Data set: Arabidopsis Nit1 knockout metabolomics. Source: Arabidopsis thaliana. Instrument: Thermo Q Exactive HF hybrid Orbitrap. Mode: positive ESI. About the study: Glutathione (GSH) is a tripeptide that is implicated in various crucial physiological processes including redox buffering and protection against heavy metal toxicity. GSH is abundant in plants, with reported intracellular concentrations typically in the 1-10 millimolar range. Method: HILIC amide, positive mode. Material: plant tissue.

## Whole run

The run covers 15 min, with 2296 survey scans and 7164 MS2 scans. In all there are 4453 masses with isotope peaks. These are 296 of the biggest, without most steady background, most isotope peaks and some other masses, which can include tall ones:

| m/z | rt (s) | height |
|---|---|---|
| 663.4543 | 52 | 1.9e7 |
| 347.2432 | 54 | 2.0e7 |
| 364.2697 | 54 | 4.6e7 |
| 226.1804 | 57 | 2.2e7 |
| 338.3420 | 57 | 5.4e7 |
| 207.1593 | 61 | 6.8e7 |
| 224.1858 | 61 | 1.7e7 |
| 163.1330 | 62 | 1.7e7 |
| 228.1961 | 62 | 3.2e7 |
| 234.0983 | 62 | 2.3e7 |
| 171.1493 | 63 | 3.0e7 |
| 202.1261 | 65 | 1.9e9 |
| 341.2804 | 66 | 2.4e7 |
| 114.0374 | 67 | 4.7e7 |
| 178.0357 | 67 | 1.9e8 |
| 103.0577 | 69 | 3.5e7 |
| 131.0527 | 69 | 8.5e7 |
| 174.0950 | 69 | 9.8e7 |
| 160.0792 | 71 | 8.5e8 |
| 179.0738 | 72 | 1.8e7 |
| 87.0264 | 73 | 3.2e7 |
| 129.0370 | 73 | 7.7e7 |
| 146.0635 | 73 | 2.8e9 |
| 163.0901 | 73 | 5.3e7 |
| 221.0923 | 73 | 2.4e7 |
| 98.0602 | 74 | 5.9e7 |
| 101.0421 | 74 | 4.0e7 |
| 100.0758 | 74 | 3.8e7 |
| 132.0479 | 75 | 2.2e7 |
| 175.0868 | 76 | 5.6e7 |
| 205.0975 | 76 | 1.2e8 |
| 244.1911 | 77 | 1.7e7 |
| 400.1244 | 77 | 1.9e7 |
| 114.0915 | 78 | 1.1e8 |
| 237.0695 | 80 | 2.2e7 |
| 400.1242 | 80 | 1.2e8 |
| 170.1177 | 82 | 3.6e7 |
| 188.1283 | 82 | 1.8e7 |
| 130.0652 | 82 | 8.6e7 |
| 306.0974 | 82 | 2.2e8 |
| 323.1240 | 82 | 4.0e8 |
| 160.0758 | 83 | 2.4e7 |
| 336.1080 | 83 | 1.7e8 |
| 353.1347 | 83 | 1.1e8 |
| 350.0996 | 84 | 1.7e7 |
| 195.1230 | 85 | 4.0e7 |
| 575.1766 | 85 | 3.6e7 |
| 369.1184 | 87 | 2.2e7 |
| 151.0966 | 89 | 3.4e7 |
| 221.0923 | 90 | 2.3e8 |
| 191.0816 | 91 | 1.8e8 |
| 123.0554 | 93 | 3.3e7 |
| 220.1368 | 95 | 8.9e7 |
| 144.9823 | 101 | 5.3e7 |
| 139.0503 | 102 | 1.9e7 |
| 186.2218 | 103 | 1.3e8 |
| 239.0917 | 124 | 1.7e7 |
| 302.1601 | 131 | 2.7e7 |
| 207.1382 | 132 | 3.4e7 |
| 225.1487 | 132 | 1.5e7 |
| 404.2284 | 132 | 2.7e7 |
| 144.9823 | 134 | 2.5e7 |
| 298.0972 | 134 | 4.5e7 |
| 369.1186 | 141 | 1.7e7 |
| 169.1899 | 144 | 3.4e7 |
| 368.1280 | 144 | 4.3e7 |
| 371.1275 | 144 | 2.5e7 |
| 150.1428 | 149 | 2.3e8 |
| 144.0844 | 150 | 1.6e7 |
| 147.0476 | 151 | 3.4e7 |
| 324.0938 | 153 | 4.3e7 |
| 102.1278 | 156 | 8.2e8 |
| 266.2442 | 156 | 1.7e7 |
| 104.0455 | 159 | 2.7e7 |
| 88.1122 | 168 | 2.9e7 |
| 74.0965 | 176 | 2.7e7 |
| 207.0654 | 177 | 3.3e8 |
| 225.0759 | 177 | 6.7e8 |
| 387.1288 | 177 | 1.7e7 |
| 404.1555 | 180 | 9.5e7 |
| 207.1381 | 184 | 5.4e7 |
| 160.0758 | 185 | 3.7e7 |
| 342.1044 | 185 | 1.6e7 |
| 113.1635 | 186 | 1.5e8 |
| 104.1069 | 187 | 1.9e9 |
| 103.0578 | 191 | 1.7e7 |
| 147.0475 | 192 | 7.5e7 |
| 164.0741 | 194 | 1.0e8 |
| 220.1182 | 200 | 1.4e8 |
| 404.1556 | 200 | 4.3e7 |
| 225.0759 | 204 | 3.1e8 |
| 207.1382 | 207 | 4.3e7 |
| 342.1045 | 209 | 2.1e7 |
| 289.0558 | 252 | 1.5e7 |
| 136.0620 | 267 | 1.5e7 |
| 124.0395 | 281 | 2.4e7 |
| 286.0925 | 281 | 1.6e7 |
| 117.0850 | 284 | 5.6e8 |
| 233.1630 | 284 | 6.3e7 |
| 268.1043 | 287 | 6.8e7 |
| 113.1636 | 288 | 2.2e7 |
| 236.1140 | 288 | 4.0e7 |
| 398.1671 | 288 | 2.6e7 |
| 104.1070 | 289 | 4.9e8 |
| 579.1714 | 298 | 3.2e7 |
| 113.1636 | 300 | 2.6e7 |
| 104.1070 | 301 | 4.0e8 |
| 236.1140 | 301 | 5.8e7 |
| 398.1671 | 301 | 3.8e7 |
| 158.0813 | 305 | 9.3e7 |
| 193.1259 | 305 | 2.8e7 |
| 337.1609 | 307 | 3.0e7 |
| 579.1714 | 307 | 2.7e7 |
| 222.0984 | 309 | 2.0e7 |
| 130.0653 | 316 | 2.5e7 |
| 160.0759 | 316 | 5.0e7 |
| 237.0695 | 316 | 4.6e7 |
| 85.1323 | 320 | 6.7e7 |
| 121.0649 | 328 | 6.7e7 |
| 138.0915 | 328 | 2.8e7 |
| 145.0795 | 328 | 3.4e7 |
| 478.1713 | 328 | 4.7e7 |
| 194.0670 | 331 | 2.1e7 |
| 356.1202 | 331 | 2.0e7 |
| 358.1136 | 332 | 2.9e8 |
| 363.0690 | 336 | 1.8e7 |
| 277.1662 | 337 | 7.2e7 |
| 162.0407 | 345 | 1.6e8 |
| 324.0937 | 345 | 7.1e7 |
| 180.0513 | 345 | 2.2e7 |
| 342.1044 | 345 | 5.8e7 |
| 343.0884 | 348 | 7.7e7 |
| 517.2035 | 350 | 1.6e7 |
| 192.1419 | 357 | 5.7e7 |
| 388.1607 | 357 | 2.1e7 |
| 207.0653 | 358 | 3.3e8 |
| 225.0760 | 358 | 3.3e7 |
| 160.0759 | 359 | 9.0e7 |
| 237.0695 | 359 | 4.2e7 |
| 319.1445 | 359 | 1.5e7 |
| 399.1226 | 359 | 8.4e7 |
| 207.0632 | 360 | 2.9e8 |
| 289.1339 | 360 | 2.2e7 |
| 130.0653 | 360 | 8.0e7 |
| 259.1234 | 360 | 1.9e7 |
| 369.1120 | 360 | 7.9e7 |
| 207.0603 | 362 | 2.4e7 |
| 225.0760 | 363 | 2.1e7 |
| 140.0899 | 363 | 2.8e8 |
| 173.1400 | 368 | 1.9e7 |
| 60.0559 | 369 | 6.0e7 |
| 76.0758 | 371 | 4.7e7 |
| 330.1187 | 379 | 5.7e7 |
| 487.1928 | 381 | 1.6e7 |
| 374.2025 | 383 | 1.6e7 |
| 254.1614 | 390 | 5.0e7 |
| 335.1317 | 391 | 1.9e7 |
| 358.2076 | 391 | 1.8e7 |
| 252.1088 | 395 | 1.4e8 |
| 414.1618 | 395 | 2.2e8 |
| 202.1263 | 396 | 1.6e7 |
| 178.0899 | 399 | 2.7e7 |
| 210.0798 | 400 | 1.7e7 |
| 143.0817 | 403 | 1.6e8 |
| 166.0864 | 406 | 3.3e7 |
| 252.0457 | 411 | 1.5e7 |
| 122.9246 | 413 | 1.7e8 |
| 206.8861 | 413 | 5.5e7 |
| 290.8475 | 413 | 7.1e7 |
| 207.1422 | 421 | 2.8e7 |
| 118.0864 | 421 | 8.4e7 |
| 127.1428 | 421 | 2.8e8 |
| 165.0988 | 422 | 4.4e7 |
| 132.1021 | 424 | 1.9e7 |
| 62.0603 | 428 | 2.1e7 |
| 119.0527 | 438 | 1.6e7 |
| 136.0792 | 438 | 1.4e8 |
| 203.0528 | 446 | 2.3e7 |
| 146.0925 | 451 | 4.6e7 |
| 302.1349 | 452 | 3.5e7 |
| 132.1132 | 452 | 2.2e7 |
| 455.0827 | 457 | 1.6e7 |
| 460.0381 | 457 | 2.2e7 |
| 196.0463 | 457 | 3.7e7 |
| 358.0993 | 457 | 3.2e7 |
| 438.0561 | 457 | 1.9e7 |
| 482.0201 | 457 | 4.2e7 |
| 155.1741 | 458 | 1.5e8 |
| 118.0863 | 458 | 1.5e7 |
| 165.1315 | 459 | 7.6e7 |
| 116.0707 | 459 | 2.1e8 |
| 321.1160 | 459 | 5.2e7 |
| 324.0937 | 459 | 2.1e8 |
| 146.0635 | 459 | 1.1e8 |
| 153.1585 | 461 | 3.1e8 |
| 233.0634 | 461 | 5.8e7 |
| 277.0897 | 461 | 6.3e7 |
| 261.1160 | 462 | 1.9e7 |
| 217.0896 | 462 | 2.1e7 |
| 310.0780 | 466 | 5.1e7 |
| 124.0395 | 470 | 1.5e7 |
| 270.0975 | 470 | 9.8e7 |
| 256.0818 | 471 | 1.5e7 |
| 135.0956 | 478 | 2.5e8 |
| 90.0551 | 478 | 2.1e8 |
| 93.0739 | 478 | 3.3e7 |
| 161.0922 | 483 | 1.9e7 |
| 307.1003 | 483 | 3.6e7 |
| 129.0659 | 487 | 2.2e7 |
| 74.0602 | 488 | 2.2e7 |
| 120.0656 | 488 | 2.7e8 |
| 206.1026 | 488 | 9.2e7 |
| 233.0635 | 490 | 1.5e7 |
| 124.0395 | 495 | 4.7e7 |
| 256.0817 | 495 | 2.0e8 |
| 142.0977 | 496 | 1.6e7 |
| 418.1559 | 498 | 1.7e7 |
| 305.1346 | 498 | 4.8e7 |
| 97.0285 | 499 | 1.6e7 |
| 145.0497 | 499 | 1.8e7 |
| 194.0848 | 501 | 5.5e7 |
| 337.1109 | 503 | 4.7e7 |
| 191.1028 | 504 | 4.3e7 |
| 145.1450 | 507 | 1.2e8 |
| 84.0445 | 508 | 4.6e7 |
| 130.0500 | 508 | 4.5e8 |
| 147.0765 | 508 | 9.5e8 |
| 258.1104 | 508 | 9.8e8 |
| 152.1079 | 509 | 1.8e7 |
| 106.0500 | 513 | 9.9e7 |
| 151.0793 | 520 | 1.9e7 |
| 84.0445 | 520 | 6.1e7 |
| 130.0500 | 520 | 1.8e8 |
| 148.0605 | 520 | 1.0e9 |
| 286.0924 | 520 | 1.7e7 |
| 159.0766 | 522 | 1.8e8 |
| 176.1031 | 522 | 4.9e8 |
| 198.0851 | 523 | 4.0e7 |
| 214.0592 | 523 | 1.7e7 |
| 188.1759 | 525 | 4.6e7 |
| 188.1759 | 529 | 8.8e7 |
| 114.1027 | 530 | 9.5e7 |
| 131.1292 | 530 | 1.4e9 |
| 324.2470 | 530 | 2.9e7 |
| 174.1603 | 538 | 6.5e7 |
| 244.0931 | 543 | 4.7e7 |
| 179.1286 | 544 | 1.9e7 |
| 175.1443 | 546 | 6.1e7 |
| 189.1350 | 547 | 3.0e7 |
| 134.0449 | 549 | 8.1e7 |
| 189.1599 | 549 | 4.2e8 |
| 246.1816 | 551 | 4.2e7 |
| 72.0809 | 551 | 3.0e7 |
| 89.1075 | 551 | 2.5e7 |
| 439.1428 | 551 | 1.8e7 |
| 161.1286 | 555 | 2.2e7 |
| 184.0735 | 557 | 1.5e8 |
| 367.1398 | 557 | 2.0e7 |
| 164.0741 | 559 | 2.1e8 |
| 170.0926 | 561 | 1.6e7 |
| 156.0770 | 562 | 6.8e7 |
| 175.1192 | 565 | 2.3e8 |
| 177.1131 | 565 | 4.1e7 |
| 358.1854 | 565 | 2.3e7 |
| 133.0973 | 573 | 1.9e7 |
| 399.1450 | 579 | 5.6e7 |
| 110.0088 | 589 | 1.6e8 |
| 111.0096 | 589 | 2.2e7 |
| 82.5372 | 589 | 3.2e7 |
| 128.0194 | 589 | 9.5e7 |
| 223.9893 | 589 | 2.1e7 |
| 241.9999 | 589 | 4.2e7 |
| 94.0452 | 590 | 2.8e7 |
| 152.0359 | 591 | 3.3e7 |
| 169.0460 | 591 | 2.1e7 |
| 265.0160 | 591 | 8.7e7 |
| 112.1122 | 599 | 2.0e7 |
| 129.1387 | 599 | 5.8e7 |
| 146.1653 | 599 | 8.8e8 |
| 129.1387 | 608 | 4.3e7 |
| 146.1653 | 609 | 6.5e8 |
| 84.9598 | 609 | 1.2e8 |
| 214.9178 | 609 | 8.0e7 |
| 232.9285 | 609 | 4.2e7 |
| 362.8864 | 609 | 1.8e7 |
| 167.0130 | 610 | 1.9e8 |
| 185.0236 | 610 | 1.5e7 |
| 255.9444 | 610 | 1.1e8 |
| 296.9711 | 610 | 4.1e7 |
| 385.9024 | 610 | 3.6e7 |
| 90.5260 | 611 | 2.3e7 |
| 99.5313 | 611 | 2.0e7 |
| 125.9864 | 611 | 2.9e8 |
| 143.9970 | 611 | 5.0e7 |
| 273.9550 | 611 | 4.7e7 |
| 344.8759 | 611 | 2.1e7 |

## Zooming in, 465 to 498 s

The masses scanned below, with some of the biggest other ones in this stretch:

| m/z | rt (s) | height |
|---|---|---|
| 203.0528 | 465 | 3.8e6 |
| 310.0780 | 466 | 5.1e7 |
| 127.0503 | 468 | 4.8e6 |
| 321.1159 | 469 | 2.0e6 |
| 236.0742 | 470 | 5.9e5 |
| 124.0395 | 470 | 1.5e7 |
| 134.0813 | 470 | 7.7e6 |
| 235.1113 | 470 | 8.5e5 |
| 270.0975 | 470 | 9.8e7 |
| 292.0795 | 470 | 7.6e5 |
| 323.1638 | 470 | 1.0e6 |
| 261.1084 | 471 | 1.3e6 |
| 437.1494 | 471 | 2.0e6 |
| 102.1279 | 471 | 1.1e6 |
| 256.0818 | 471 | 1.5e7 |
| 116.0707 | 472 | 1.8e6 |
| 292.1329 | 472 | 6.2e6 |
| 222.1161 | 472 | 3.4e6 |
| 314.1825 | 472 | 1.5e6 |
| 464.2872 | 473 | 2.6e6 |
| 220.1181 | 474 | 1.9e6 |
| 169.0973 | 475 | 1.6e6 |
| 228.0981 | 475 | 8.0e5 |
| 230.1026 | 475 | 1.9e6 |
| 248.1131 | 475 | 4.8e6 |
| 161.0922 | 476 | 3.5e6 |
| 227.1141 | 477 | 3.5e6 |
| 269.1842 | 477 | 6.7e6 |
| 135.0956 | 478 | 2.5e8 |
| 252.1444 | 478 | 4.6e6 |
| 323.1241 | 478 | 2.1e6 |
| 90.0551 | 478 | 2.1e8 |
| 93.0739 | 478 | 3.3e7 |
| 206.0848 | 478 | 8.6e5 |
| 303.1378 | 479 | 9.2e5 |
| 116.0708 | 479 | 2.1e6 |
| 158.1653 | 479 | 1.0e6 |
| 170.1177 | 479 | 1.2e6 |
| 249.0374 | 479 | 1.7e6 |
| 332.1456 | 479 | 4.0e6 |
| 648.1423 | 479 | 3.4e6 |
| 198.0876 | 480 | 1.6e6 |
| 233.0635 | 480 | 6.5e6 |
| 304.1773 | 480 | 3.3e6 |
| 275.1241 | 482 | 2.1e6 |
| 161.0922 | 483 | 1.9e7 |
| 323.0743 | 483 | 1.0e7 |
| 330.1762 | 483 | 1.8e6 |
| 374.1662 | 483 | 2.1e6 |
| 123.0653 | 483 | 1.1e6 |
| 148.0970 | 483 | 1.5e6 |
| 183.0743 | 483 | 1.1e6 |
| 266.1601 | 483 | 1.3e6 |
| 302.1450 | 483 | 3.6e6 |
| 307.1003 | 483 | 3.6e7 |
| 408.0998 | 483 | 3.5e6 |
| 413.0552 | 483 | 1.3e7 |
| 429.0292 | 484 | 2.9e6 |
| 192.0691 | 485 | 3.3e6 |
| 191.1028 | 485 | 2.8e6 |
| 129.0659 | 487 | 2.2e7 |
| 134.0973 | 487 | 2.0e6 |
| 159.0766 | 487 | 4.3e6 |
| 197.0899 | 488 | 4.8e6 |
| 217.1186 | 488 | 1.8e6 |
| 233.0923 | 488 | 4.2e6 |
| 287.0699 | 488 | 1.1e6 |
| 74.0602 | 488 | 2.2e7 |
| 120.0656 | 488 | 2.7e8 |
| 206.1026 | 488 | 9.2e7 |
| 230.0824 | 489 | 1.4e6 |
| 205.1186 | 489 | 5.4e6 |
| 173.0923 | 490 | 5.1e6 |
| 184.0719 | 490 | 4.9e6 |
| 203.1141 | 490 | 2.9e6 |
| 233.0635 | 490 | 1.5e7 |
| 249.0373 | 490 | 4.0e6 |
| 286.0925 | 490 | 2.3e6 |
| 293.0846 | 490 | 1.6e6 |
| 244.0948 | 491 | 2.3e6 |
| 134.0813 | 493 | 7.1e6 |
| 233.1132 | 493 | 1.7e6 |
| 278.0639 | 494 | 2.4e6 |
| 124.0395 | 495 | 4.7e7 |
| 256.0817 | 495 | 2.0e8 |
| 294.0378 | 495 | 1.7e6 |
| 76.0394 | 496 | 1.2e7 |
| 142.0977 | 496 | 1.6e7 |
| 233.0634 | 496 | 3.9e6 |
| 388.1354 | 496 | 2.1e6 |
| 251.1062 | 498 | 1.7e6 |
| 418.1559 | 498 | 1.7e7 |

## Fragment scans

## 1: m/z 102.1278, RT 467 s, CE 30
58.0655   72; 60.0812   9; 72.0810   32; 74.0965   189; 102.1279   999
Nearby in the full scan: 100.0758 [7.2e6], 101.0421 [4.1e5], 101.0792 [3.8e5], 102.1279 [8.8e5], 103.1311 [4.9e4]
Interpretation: C6H16N+; most likely C6H15N as [M+H]+. No structure assigned. Estimated probability 0.92.
Candidates for C6H15N [M+H]+, with the chance of each: Triethylamine, CCN(CC)CC (45%); something else (55%)
Annotated peaks: 102.1279 = C6H16N+ precursor; 74.0965 = C4H12N+ loss of C2H4; 72.0810 = C4H10N+ loss of C2H6; 60.0812 = C3H10N+ loss of C3H6; 58.0655 = C3H8N+ loss of C3H8

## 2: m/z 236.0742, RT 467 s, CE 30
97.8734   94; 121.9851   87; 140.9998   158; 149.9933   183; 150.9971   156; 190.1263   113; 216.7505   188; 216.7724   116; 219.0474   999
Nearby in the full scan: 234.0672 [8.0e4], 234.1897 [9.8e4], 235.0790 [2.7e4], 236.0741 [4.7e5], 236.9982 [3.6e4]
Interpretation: Composition C12H14NO2S+; not identified further. Estimated probability 0.97.
Annotated peaks: 219.0474 = C12H11O2S+ loss of NH3; 140.9998 = C6H5O2S+ loss of C6H9N

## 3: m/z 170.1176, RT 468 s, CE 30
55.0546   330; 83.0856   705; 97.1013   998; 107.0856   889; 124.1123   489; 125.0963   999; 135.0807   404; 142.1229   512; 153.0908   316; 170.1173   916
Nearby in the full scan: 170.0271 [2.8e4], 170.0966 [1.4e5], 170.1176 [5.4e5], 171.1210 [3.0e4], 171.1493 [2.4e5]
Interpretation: Composition C9H16NO2+; not identified further. Estimated probability 1.00.
Annotated peaks: 170.1173 = C9H16NO2+ precursor; 153.0908 = C9H13O2+ loss of NH3; 142.1229 = C8H16NO+ loss of CO; 135.0807 = C9H11O+ loss of H2O + NH3; 125.0963 = C8H13O+ loss of CH3NO; 124.1123 = C8H14N+ loss of CH2O2; 107.0856 = C8H11+ loss of CH5NO2; 97.1013 = C7H13+ loss of C2H3NO2; 83.0856 = C6H11+ loss of C3H5NO2; 55.0546 = C4H7+

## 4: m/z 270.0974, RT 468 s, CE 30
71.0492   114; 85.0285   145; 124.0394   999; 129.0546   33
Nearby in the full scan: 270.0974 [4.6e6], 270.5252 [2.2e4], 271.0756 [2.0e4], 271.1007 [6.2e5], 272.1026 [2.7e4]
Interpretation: Composition C12H16NO6+; not identified further. Estimated probability 0.99.
Candidates for C12H15NO6 [M+H]+, with the chance of each: CC1OC([n+]2cccc(C(=O)[O-])c2)C(O)C(O)C1O (in silico) (14%); CC1OC(OC(=O)c2cccnc2)C(O)C(O)C1O (7%); something else (79%)
Annotated peaks: 124.0394 = C6H6NO2+; 85.0285 = C4H5O2+; 71.0492 = C4H7O+

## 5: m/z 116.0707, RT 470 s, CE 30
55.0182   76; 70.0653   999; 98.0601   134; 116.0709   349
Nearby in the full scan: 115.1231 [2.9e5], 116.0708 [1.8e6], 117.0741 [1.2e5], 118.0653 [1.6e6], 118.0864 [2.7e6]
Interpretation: Composition C5H10NO2+; not identified further. Estimated probability 1.00.
Annotated peaks: 116.0709 = C5H10NO2+ precursor; 98.0601 = C5H8NO+ loss of H2O; 70.0653 = C4H8N+ loss of CH2O2; 55.0182 = C3H3O+ loss of C2H7NO

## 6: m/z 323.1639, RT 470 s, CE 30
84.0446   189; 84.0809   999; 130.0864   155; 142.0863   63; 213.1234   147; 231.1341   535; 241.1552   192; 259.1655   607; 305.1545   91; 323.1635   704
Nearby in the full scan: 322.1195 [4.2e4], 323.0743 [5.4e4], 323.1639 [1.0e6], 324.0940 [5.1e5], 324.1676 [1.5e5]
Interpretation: Tentative composition C13H27N2O5S+. Estimated probability 0.81. Likely class: Carboxylic acids and derivatives.
Annotated peaks: 323.1635 = C13H27N2O5S+ precursor; 259.1655 = C12H23N2O4+ loss of CH4OS; 241.1552 = C12H21N2O3+; 231.1341 = C10H19N2O4+ loss of C3H8OS; 213.1234 = C10H17N2O3+; 142.0863 = C7H12NO2+; 130.0864 = C6H12NO2+; 84.0809 = C5H10N+; 84.0446 = C4H6NO+

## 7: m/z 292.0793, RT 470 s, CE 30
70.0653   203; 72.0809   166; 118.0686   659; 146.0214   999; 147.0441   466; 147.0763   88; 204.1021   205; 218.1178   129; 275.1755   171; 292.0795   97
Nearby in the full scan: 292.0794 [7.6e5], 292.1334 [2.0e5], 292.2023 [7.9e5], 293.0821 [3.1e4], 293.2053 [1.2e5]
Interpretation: Composition C12H15NNaO6+; not identified further. This ion alone may not settle the call. Estimated probability 0.97.
Annotated peaks: 292.0795 = C12H15NNaO6+ precursor; 147.0441 = C9H7O2+; 146.0214 = C6H5NNaO2+; 72.0809 = C4H10N+; 70.0653 = C4H8N+

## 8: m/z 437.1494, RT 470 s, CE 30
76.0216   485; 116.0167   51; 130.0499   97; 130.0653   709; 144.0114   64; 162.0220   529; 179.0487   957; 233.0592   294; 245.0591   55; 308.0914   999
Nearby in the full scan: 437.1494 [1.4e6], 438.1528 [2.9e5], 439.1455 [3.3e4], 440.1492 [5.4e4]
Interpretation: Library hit: O=C(O)CNC(=O)C(CS)NC(=O)CCC(NCc1c[nH]c2ccccc12)C(=O)O; C19H24N4O6S; [M+H]+.
Annotated peaks: 162.0220 = C5H8NO3S+; 144.0114 = C5H6NO2S+; 130.0653 = C9H8N+ indolylmethyl (quinolinium); 130.0499 = C5H8NO3+; 116.0167 = C4H6NOS+; 76.0216 = C2H6NS+

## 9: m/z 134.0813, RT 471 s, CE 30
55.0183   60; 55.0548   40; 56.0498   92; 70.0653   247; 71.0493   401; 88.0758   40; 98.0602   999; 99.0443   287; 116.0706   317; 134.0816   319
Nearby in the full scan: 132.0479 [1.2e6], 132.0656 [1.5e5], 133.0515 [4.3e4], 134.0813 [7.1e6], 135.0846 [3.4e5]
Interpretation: C5H12NO3+; most likely C5H11NO3 as [M+H]+. No structure assigned. Estimated probability 0.99.
Candidates for C5H11NO3 [M+H]+, with the chance of each: 5-amino-4-hydroxypentanoic acid, NCC(O)CCC(=O)O (9%); 4-amino-5-hydroxypentanoic acid, NC(CO)CCC(=O)O (5%); something else (86%)
Annotated peaks: 134.0816 = C5H12NO3+ precursor; 116.0706 = C5H10NO2+ loss of H2O; 99.0443 = C5H7O2+ loss of H2O + NH3; 98.0602 = C5H8NO+ loss of 2 H2O; 88.0758 = C4H10NO+ loss of CH2O2; 71.0493 = C4H7O+ loss of CH5NO2; 70.0653 = C4H8N+ loss of CH2O2 + H2O; 56.0498 = C3H6N+ loss of C2H6O3; 55.0183 = C3H3O+

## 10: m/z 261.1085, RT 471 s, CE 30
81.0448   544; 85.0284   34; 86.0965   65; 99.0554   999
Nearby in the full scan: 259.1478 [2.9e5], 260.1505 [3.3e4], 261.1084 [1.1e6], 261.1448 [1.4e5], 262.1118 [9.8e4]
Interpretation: C10H17N2O6+; most likely C10H16N2O6 as [M+H]+. No structure assigned. Estimated probability 1.00.
Candidates for C10H16N2O6 [M+H]+, with the chance of each: OCC1OC(OCc2cnc[nH]2)C(O)C(O)C1O (in silico) (20%); something else (80%)
Annotated peaks: 99.0554 = C4H7N2O+; 86.0965 = C5H12N+; 81.0448 = C4H5N2+

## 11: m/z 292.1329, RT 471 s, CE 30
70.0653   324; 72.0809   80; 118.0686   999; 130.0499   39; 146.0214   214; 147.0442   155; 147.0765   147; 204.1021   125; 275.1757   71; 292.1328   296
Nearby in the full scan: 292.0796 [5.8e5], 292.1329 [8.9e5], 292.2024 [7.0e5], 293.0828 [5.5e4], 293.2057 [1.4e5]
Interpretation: C11H22N3O4S+; most likely C11H21N3O4S as [M+H]+. No structure assigned. Estimated probability 0.99. Likely class: Carboxylic acids and derivatives.
Candidates for C11H21N3O4S [M+H]+, with the chance of each: CNC(CCSC)C(=O)NC(CCC(N)=O)C(=O)O (in silico) (22%); something else (78%)
Annotated peaks: 292.1328 = C11H22N3O4S+ precursor; 147.0765 = C5H11N2O3+; 147.0442 = C9H7O2+; 118.0686 = C5H12NS+; 72.0809 = C4H10N+; 70.0653 = C4H8N+

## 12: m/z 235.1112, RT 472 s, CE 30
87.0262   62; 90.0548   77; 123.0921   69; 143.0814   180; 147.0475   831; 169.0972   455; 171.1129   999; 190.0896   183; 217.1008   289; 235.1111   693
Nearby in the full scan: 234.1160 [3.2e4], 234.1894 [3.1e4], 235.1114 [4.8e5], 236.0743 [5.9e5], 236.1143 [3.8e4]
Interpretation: C9H19N2O3S+; most likely C9H18N2O3S as [M+H]+. No structure assigned. Estimated probability 0.72.
Annotated peaks: 235.1111 = C9H19N2O3S+ precursor; 217.1008 = C9H17N2O2S+ loss of H2O; 190.0896 = C8H16NO2S+ loss of CH3NO; 171.1129 = C8H15N2O2+ loss of CH4OS; 169.0972 = C8H13N2O2+; 147.0475 = C6H11O2S+ loss of C3H8N2O; 143.0814 = C6H11N2O2+ loss of C3H8OS; 123.0921 = C7H11N2+; 90.0548 = C3H8NO2+; 87.0262 = C4H7S+

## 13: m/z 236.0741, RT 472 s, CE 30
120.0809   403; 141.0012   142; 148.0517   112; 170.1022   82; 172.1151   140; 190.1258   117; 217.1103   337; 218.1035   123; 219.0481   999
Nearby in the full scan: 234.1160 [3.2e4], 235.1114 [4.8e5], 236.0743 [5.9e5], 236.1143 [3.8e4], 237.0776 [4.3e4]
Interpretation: C12H14NO2S+; most likely C12H13NO2S as [M+H]+. No structure assigned. Estimated probability 0.74.
Annotated peaks: 219.0481 = C12H11O2S+ loss of NH3; 148.0517 = C9H8O2+•; 141.0012 = C6H5O2S+ loss of C6H9N; 120.0809 = C8H10N+

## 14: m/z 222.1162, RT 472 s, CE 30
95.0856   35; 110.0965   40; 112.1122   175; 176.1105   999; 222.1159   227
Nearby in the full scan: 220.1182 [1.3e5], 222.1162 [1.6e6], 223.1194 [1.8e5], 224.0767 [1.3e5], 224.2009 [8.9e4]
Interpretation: C9H20NO3S+; most likely C9H19NO3S as [M+H]+. No structure assigned. Estimated probability 1.00. Likely class: Carboxylic acids and derivatives.
Candidates for C9H19NO3S [M+H]+, with the chance of each: CS(=O)CCCCCCC(N)C(=O)O (in silico) (10%); N-hydroxytetrahomomethionine, CSCCCCCCC(NO)C(=O)O (4%); something else (86%)
Annotated peaks: 222.1159 = C9H20NO3S+ precursor; 176.1105 = C8H18NOS+ loss of CH2O2; 112.1122 = C7H14N+

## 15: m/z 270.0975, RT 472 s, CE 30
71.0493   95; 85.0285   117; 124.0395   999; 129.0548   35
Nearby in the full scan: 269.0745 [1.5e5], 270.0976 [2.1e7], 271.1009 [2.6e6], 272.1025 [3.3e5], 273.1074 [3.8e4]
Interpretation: Composition C12H16NO6+; not identified further. Estimated probability 0.99.
Candidates for C12H15NO6 [M+H]+, with the chance of each: CC1OC([n+]2cccc(C(=O)[O-])c2)C(O)C(O)C1O (in silico) (14%); CC1OC(OC(=O)c2cccnc2)C(O)C(O)C1O (7%); something else (79%)
Annotated peaks: 124.0395 = C6H6NO2+; 85.0285 = C4H5O2+; 71.0493 = C4H7O+

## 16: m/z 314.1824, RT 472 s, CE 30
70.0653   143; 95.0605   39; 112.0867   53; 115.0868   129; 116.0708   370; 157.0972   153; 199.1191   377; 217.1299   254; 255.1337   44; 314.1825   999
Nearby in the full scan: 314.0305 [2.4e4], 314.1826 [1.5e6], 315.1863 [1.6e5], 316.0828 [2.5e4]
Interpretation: C13H24N5O4+; most likely C13H23N5O4 as [M+H]+. No structure assigned. Estimated probability 1.00.
Candidates for C13H23N5O4 [M+H]+, with the chance of each: CC(=O)NC(CCCNC(=N)N)C(=O)N1CCCC1C(=O)O (in silico) (21%); something else (79%)
Annotated peaks: 314.1825 = C13H24N5O4+ precursor; 255.1337 = C12H19N2O4+ loss of CH5N3; 217.1299 = C8H17N4O3+ loss of C5H7NO; 199.1191 = C8H15N4O2+; 157.0972 = C7H13N2O2+; 116.0708 = C5H10NO2+; 115.0868 = C5H11N2O+; 112.0867 = C5H10N3+; 95.0605 = C5H7N2+; 70.0653 = C4H8N+

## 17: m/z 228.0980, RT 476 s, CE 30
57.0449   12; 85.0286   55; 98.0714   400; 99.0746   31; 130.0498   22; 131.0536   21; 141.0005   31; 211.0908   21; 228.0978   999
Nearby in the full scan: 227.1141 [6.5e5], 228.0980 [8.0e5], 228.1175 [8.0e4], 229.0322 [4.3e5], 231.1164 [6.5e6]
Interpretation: Candidate ion formulas, none certain: C9H14N3O4+ 0.96. Top candidate: [M+H]+ of C9H13N3O4. Assuming C9H14N3O4+: assigned product ions: 130.0498 C5H8NO3+, 98.0714 C4H8N3+, 85.0286 C4H5O2+.

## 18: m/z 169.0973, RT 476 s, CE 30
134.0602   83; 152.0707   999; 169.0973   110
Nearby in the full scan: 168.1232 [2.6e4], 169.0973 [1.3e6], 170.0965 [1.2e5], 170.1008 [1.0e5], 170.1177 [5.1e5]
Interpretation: C8H13N2O2+; most likely C8H12N2O2 as [M+H]+. No structure assigned. Estimated probability 0.75.
Annotated peaks: 169.0973 = C8H13N2O2+ precursor; 152.0707 = C8H10NO2+ loss of NH3; 134.0602 = C8H8NO+ loss of H2O + NH3

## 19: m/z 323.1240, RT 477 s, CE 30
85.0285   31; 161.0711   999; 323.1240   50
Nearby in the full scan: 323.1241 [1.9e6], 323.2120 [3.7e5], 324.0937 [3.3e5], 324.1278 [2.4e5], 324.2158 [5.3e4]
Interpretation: Tentative composition C15H19N2O6+. Estimated probability 0.81.
Annotated peaks: 323.1240 = C15H19N2O6+ precursor; 161.0711 = C9H9N2O+

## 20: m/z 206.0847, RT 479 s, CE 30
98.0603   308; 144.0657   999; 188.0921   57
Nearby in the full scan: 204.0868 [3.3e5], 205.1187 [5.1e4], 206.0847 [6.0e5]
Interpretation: [M]+ of C8H16NO3S, probably [(3S)-3-acetamido-3-carboxypropyl]-dimethylsulfanium, CC(=O)NC(CC[S+](C)C)C(=O)O. Estimated probability 0.79. Likely class: Carboxylic acids and derivatives.
Candidates for C8H16NO3S [M]+, with the chance of each: [(3S)-3-acetamido-3-carboxypropyl]-dimethylsulfanium, CC(=O)NC(CC[S+](C)C)C(=O)O (79%); something else (21%)
Annotated peaks: 144.0657 = C6H10NO3+ loss of C2H6S; 98.0603 = C5H8NO+

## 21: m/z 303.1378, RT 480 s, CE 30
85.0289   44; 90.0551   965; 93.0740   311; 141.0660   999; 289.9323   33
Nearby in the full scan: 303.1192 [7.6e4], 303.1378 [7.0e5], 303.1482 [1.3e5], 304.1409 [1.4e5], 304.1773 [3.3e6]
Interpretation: Small ions: 141.0660 C6H9N2O2+, 90.0551 C3H8NO2+.

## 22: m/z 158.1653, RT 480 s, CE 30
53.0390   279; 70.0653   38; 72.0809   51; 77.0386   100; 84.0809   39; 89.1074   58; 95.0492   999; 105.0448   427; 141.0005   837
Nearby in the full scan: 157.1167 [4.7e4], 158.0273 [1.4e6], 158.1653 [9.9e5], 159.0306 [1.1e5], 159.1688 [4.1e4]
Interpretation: Composition C8H20N3+; not identified further. May be an in-source fragment. Much of the strong signal is not assigned to this ion. The spectrum may be mixed.

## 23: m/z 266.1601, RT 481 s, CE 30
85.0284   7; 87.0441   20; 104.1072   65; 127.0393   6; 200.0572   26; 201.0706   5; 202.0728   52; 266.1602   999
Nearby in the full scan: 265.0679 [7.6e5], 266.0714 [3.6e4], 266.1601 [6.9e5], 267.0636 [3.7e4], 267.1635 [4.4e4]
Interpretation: C11H24NO6+; most likely C11H24NO6 as [M]+. No structure assigned. Estimated probability 0.90.
Candidates for C11H24NO6 [M]+, with the chance of each: C[N+](C)(C)CCOC1OC(CO)C(O)C(O)C1O (43%); C[N+](C)(C)CCOCC1OC(O)C(O)C(O)C1O (30%); something else (27%)
Annotated peaks: 266.1602 = C11H24NO6+ precursor; 127.0393 = C6H7O3+; 104.1072 = C5H14NO+; 87.0441 = C4H7O2+; 85.0284 = C4H5O2+

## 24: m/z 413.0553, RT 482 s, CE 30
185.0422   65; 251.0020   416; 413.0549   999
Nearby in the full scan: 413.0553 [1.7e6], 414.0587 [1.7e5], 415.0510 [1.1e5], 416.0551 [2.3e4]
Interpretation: [M+Na]+ of C12H22O10S2; best candidate, uncertain: OCC1OC(SSC2OC(CO)C(O)C(O)C2O)C(O)C(O)C1O. Estimated probability 0.51.
Candidates for C12H22O10S2 [M+Na]+, with the chance of each: OCC1OC(SSC2OC(CO)C(O)C(O)C2O)C(O)C(O)C1O (51%); OCC(O)C1OC(SSC2OC(C(O)CO)C(O)C2O)C(O)C1O (9%); something else (40%)
Annotated peaks: 413.0549 = C12H22NaO10S2+ precursor; 251.0020 = C6H12NaO5S2+

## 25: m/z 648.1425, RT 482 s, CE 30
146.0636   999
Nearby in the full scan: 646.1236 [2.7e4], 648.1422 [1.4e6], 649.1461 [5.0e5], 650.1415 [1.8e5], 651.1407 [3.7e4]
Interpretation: Candidate ion formulas, none certain: C20H35NNaO19S+ 0.87. Top candidate: [M+Na]+ of C20H35NO19S.

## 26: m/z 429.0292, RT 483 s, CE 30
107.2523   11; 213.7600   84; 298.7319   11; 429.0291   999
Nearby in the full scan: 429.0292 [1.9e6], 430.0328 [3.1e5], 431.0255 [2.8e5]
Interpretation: Appears at about the same time as scan 24, and the two masses fit one molecule, C12H22O10S2, as [M+Na]+ there and [M+K]+ here. The ion is then C12H22KO10S2+.

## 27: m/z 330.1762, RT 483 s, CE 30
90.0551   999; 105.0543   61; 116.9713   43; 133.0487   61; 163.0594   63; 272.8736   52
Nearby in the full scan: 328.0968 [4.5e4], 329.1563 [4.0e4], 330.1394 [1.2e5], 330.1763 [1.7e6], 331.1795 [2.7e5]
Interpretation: Candidate ion formulas, none certain: C12H28NO9+ 0.64. Assuming C12H28NO9+: peaks explained: 163.0594 C6H11O5+, 133.0487 C5H9O4+, 105.0543 C4H9O3+.

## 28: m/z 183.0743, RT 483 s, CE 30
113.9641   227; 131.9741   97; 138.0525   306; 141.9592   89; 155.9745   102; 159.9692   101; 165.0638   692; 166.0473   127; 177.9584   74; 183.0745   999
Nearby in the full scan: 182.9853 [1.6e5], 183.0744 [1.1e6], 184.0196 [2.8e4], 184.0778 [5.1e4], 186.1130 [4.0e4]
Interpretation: [M+Na]+ of C6H12N2O3; best candidate, uncertain: 4-Acetamido-2-aminobutanoic acid, CC(=O)NCCC(N)C(=O)O. This ion alone may not settle the call. Estimated probability 0.59.
Annotated peaks: 183.0745 = C6H12N2NaO3+ precursor; 166.0473 = C6H9NNaO3+ loss of NH3; 165.0638 = C6H10N2NaO2+ loss of H2O; 138.0525 = C5H9NNaO2+ loss of CH3NO

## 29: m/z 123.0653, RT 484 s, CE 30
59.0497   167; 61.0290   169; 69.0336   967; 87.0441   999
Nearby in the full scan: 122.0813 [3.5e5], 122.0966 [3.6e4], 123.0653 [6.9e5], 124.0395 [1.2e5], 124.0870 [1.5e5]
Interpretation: Tentatively Erythritol, OCC(O)C(O)CO or a related isomer (C4H10O4, [M+H]+). Estimated probability 0.52.
Candidates for C4H10O4 [M+H]+, with the chance of each: Erythritol, OCC(O)C(O)CO (38%); butane-1,2,3,3-tetrol, CC(O)(O)C(O)CO (5%); butane-1,1,3,4-tetrol, OCC(O)CC(O)O (5%); something else (52%)
Annotated peaks: 87.0441 = C4H7O2+ loss of 2 H2O; 69.0336 = C4H5O+ loss of 3 H2O; 61.0290 = C2H5O2+ loss of C2H6O2; 59.0497 = C3H7O+ loss of CH2O2 + H2O

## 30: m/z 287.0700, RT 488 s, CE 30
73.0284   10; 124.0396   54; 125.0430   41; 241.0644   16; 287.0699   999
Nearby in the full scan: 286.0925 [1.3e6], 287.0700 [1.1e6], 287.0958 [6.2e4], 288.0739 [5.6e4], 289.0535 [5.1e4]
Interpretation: Composition C11H15N2O5S+; not identified further. This scan alone may not settle the call. Estimated probability 0.96.
Annotated peaks: 287.0699 = C11H15N2O5S+ precursor; 241.0644 = C10H13N2O3S+ loss of CH2O2; 125.0430 = C7H9S+; 124.0396 = C6H6NO2+; 73.0284 = C3H5O2+

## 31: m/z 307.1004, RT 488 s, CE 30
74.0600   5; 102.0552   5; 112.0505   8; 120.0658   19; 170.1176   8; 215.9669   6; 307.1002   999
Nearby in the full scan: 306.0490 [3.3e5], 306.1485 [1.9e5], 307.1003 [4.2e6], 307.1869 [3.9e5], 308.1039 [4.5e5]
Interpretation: Tentative composition C10H20NaO9+. This ion alone may not settle the call.

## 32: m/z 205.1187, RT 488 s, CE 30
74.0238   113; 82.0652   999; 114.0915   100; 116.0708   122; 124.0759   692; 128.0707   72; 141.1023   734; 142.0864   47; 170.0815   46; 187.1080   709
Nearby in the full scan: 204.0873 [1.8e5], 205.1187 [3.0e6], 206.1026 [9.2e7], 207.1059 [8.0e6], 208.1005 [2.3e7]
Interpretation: C8H17N2O4+; most likely C8H16N2O4 as [M+H]+. No structure assigned. Estimated probability 0.99.
Candidates for C8H16N2O4 [M+H]+, with the chance of each: CC(=O)NCCC(O)CC(N)C(=O)O (in silico) (16%); N6-Acetyl-5S-hydroxy-lysine, CC(=O)NCC(O)CCC(N)C(=O)O (10%); something else (74%)
Annotated peaks: 187.1080 = C8H15N2O3+ loss of H2O; 170.0815 = C8H12NO3+ loss of H2O + NH3; 142.0864 = C7H12NO2+ loss of CH5NO2; 141.1023 = C7H13N2O+ loss of CH2O2 + H2O; 128.0707 = C6H10NO2+ loss of C2H7NO2; 124.0759 = C7H10NO+; 116.0708 = C5H10NO2+ loss of C3H7NO2; 114.0915 = C6H12NO+ loss of C2H5NO3; 82.0652 = C5H8N+; 74.0238 = C2H4NO2+

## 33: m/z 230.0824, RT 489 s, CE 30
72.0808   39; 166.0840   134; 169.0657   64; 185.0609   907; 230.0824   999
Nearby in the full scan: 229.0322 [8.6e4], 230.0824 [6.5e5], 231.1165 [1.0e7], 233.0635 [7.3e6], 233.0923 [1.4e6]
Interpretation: C8H17NNaO3S+; most likely C8H17NO3S as [M+Na]+. No structure assigned. Estimated probability 0.74. Likely class: Carboxylic acids and derivatives.
Annotated peaks: 230.0824 = C8H17NNaO3S+ precursor; 185.0609 = C7H14NaO2S+ loss of CH3NO; 169.0657 = C7H14NaOS+ loss of CH3NO2; 166.0840 = C7H13NNaO2+ loss of CH4OS; 72.0808 = C4H10N+

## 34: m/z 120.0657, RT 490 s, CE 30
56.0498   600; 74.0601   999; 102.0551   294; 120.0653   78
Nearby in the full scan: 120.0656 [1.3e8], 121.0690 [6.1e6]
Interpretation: Composition C4H10NO3+; not identified further. Estimated probability 1.00.
Annotated peaks: 120.0653 = C4H10NO3+ precursor; 102.0551 = C4H8NO2+ loss of H2O; 74.0601 = C3H8NO+ loss of CH2O2; 56.0498 = C3H6N+ loss of CH2O2 + H2O

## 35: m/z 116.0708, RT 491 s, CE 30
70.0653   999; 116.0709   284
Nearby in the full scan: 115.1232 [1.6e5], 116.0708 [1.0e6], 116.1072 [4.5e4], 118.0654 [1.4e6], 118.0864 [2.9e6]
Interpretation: C5H10NO2+; most likely C5H9NO2 as [M+H]+. No structure assigned. This scan alone may not settle the call. Estimated probability 0.74.
Candidates for C5H9NO2 [M+H]+, with the chance of each: Proline, O=C(O)C1CCCN1 (32%); Allylglycine, C=CCC(N)C(=O)O (3%); something else (65%)
Annotated peaks: 116.0709 = C5H10NO2+ precursor; 70.0653 = C4H8N+ loss of CH2O2

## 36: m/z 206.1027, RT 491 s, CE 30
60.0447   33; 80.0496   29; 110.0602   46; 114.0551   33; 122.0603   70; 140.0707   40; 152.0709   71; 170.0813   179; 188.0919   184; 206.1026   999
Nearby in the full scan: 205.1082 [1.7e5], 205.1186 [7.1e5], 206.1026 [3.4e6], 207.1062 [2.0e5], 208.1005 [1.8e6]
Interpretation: C8H16NO5+; most likely C8H15NO5 as [M+H]+. No structure assigned. Estimated probability 0.86.
Candidates for C8H15NO5 [M+H]+, with the chance of each: Casuarine, OCC1C(O)C(O)C2C(O)C(O)CN12 (27%); uniflorine A, OC1CN2CC(O)C(O)C2C(O)C1O (6%); O=CC1C(O)C(O)C(O)CN1CCO (4%); something else (63%)
Annotated peaks: 206.1026 = C8H16NO5+ precursor; 188.0919 = C8H14NO4+ loss of H2O; 170.0813 = C8H12NO3+ loss of 2 H2O; 152.0709 = C8H10NO2+ loss of 3 H2O; 140.0707 = C7H10NO2+; 122.0603 = C7H8NO+; 114.0551 = C5H8NO2+ loss of C3H8O3; 110.0602 = C6H8NO+; 80.0496 = C5H6N+; 60.0447 = C2H6NO+

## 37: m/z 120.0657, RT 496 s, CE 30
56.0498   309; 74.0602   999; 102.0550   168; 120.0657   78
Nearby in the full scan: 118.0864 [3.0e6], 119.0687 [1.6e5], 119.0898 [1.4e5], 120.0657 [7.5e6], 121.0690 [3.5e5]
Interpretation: Composition C4H10NO3+; not identified further. Estimated probability 1.00.
Annotated peaks: 120.0657 = C4H10NO3+ precursor; 102.0550 = C4H8NO2+ loss of H2O; 74.0602 = C3H8NO+ loss of CH2O2; 56.0498 = C3H6N+ loss of CH2O2 + H2O

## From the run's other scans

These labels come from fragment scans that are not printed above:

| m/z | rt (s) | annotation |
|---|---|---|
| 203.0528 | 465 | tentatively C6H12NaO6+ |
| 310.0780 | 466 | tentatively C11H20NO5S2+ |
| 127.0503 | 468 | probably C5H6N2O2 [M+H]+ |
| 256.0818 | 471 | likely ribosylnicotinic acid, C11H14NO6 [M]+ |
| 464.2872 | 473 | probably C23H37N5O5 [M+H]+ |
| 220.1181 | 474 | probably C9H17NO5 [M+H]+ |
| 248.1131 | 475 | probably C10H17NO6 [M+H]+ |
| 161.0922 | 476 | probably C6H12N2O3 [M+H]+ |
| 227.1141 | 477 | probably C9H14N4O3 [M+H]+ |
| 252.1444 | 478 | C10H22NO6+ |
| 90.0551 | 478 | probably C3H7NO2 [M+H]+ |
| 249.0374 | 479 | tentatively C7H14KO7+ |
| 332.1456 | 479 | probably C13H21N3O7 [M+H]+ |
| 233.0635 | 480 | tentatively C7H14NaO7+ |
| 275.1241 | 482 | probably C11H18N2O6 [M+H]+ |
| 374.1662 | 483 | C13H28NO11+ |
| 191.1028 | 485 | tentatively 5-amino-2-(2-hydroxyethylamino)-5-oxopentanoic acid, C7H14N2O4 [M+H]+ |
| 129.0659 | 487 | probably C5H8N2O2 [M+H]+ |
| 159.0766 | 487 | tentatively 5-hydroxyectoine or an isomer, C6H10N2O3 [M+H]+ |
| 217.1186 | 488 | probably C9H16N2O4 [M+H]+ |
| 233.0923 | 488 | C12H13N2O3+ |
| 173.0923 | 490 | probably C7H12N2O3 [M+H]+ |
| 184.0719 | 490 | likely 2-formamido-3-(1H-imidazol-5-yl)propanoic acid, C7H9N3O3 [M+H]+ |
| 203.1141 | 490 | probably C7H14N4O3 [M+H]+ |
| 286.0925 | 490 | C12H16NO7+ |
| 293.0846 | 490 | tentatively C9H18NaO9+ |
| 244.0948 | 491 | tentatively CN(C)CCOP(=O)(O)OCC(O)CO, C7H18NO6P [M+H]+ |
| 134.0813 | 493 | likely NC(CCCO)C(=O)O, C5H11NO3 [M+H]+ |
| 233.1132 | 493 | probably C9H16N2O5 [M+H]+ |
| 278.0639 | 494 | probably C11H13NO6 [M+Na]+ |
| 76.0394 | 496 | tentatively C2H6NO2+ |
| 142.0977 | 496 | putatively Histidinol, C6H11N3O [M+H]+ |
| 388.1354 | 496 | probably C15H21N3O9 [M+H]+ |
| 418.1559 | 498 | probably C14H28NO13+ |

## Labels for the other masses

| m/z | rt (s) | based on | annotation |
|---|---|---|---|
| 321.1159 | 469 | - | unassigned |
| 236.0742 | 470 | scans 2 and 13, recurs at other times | probably C12H13NO2S [M+H]+ (perhaps background, or a peak's tail) |
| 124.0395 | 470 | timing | probably an in-source fragment of the molecule that gives 270.0975 (C12H16NO6+) |
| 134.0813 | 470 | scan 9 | probably C5H11NO3 [M+H]+ |
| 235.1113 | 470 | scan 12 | probably C9H18N2O3S [M+H]+ |
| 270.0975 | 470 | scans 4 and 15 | C12H16NO6+ |
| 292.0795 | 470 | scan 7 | probably C12H15NNaO6+ |
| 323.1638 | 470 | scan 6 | tentatively C13H27N2O5S+ |
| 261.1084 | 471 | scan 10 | probably C10H16N2O6 [M+H]+ |
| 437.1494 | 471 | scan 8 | putatively O=C(O)CNC(=O)C(CS)NC(=O)CCC(NCc1c[nH]c2ccccc12)C(=O)O, C19H24N4O6S [M+H]+ |
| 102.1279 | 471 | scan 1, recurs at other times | probably C6H15N [M+H]+ (perhaps background, or a peak's tail) |
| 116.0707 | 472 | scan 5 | C5H10NO2+ |
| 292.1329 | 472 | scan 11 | probably C11H21N3O4S [M+H]+ |
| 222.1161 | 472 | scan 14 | probably C9H19NO3S [M+H]+ |
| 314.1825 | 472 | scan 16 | probably C13H23N5O4 [M+H]+ |
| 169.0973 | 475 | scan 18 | probably C8H12N2O2 [M+H]+ |
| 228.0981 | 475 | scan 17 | unassigned |
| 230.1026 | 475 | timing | probably [M+H-H2O]+ of the molecule that gives 248.1131 (C10H17NO6) |
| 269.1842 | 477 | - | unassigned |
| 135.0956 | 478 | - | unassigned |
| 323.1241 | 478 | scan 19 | tentatively C15H19N2O6+ |
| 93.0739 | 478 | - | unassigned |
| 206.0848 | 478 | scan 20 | likely [(3S)-3-acetamido-3-carboxypropyl]-dimethylsulfanium, C8H16NO3S [M]+ |
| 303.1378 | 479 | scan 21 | unassigned |
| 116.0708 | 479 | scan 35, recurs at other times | probably C5H9NO2 [M+H]+ (perhaps background, or a peak's tail) |
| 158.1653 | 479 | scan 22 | probably C8H20N3+ (the spectrum may be mixed) |
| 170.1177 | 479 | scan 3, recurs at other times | C9H16NO2+ (perhaps background, or a peak's tail) |
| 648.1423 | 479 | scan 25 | unassigned |
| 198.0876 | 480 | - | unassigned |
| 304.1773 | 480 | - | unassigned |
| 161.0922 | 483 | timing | probably [M+H]+ of the molecule that gives 183.0743 (tentatively 4-Acetamido-2-aminobutanoic acid) |
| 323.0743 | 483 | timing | probably [M+K]+ of the molecule that gives 307.1003 (tentatively C10H20O9) |
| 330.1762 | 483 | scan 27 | unassigned |
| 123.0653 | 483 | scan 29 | tentatively Erythritol or an isomer, C4H10O4 [M+H]+ |
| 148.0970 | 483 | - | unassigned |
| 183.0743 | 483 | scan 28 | tentatively 4-Acetamido-2-aminobutanoic acid, C6H12N2O3 [M+Na]+ |
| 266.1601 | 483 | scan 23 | probably C11H24NO6 [M]+ |
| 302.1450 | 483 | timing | probably [M+NH4]+ of the molecule that gives 307.1003 (tentatively C10H20O9) |
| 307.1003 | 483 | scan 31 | tentatively C10H20NaO9+, which with 302.1450 and 323.0743 fits [M+Na]+ of C10H20O9 |
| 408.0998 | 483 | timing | probably [M+NH4]+ of the molecule that gives 413.0552 (tentatively OCC1OC(SSC2OC(CO)C(O)C(O)C2O)C(O)C(O)C1O) |
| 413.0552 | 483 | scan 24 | tentatively OCC1OC(SSC2OC(CO)C(O)C(O)C2O)C(O)C(O)C1O, C12H22O10S2 [M+Na]+ |
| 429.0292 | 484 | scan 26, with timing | probably [M+K]+ of the molecule that gives 413.0552 (tentatively OCC1OC(SSC2OC(CO)C(O)C(O)C2O)C(O)C(O)C1O) |
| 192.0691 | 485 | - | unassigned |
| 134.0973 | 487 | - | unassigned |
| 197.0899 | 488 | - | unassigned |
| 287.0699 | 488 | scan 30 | probably C11H15N2O5S+ |
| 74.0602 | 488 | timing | probably an in-source fragment of the molecule that gives 120.0656 (C4H10NO3+) |
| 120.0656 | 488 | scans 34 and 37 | C4H10NO3+ |
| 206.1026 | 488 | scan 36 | probably C8H15NO5 [M+H]+ |
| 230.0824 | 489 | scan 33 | probably C8H17NO3S [M+Na]+ |
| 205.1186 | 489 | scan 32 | probably C8H16N2O4 [M+H]+ |
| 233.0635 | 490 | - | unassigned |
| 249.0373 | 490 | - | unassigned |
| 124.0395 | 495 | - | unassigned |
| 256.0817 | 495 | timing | probably [M+H]+ of the molecule that gives 278.0639 (C11H13NO6) |
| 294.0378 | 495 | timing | probably [M+K]+ of the molecule that gives 278.0639 (C11H13NO6) |
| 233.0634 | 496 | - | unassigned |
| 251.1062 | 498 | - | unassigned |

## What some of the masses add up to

- At 475 s, 2 masses probably come from one molecule, C10H17NO6: 248.1131 [M+H]+ and 230.1026 [M+H-H2O]+.
- At 483 s, 3 masses probably come from one molecule, tentatively OCC1OC(SSC2OC(CO)C(O)C(O)C2O)C(O)C(O)C1O (C12H22O10S2): 413.0552 [M+Na]+, 408.0998 [M+NH4]+ and 429.0292 [M+K]+.
- At 483 s, 2 masses probably come from one molecule, tentatively 4-Acetamido-2-aminobutanoic acid (C6H12N2O3): 183.0743 [M+Na]+ and 161.0922 [M+H]+.
- At 483 s, 3 masses probably come from one molecule, C10H20O9: 307.1003 [M+Na]+, 302.1450 [M+NH4]+ and 323.0743 [M+K]+.
- At 494 s, 3 masses probably come from one molecule, C11H13NO6: 278.0639 [M+Na]+, 256.0817 [M+H]+ and 294.0378 [M+K]+.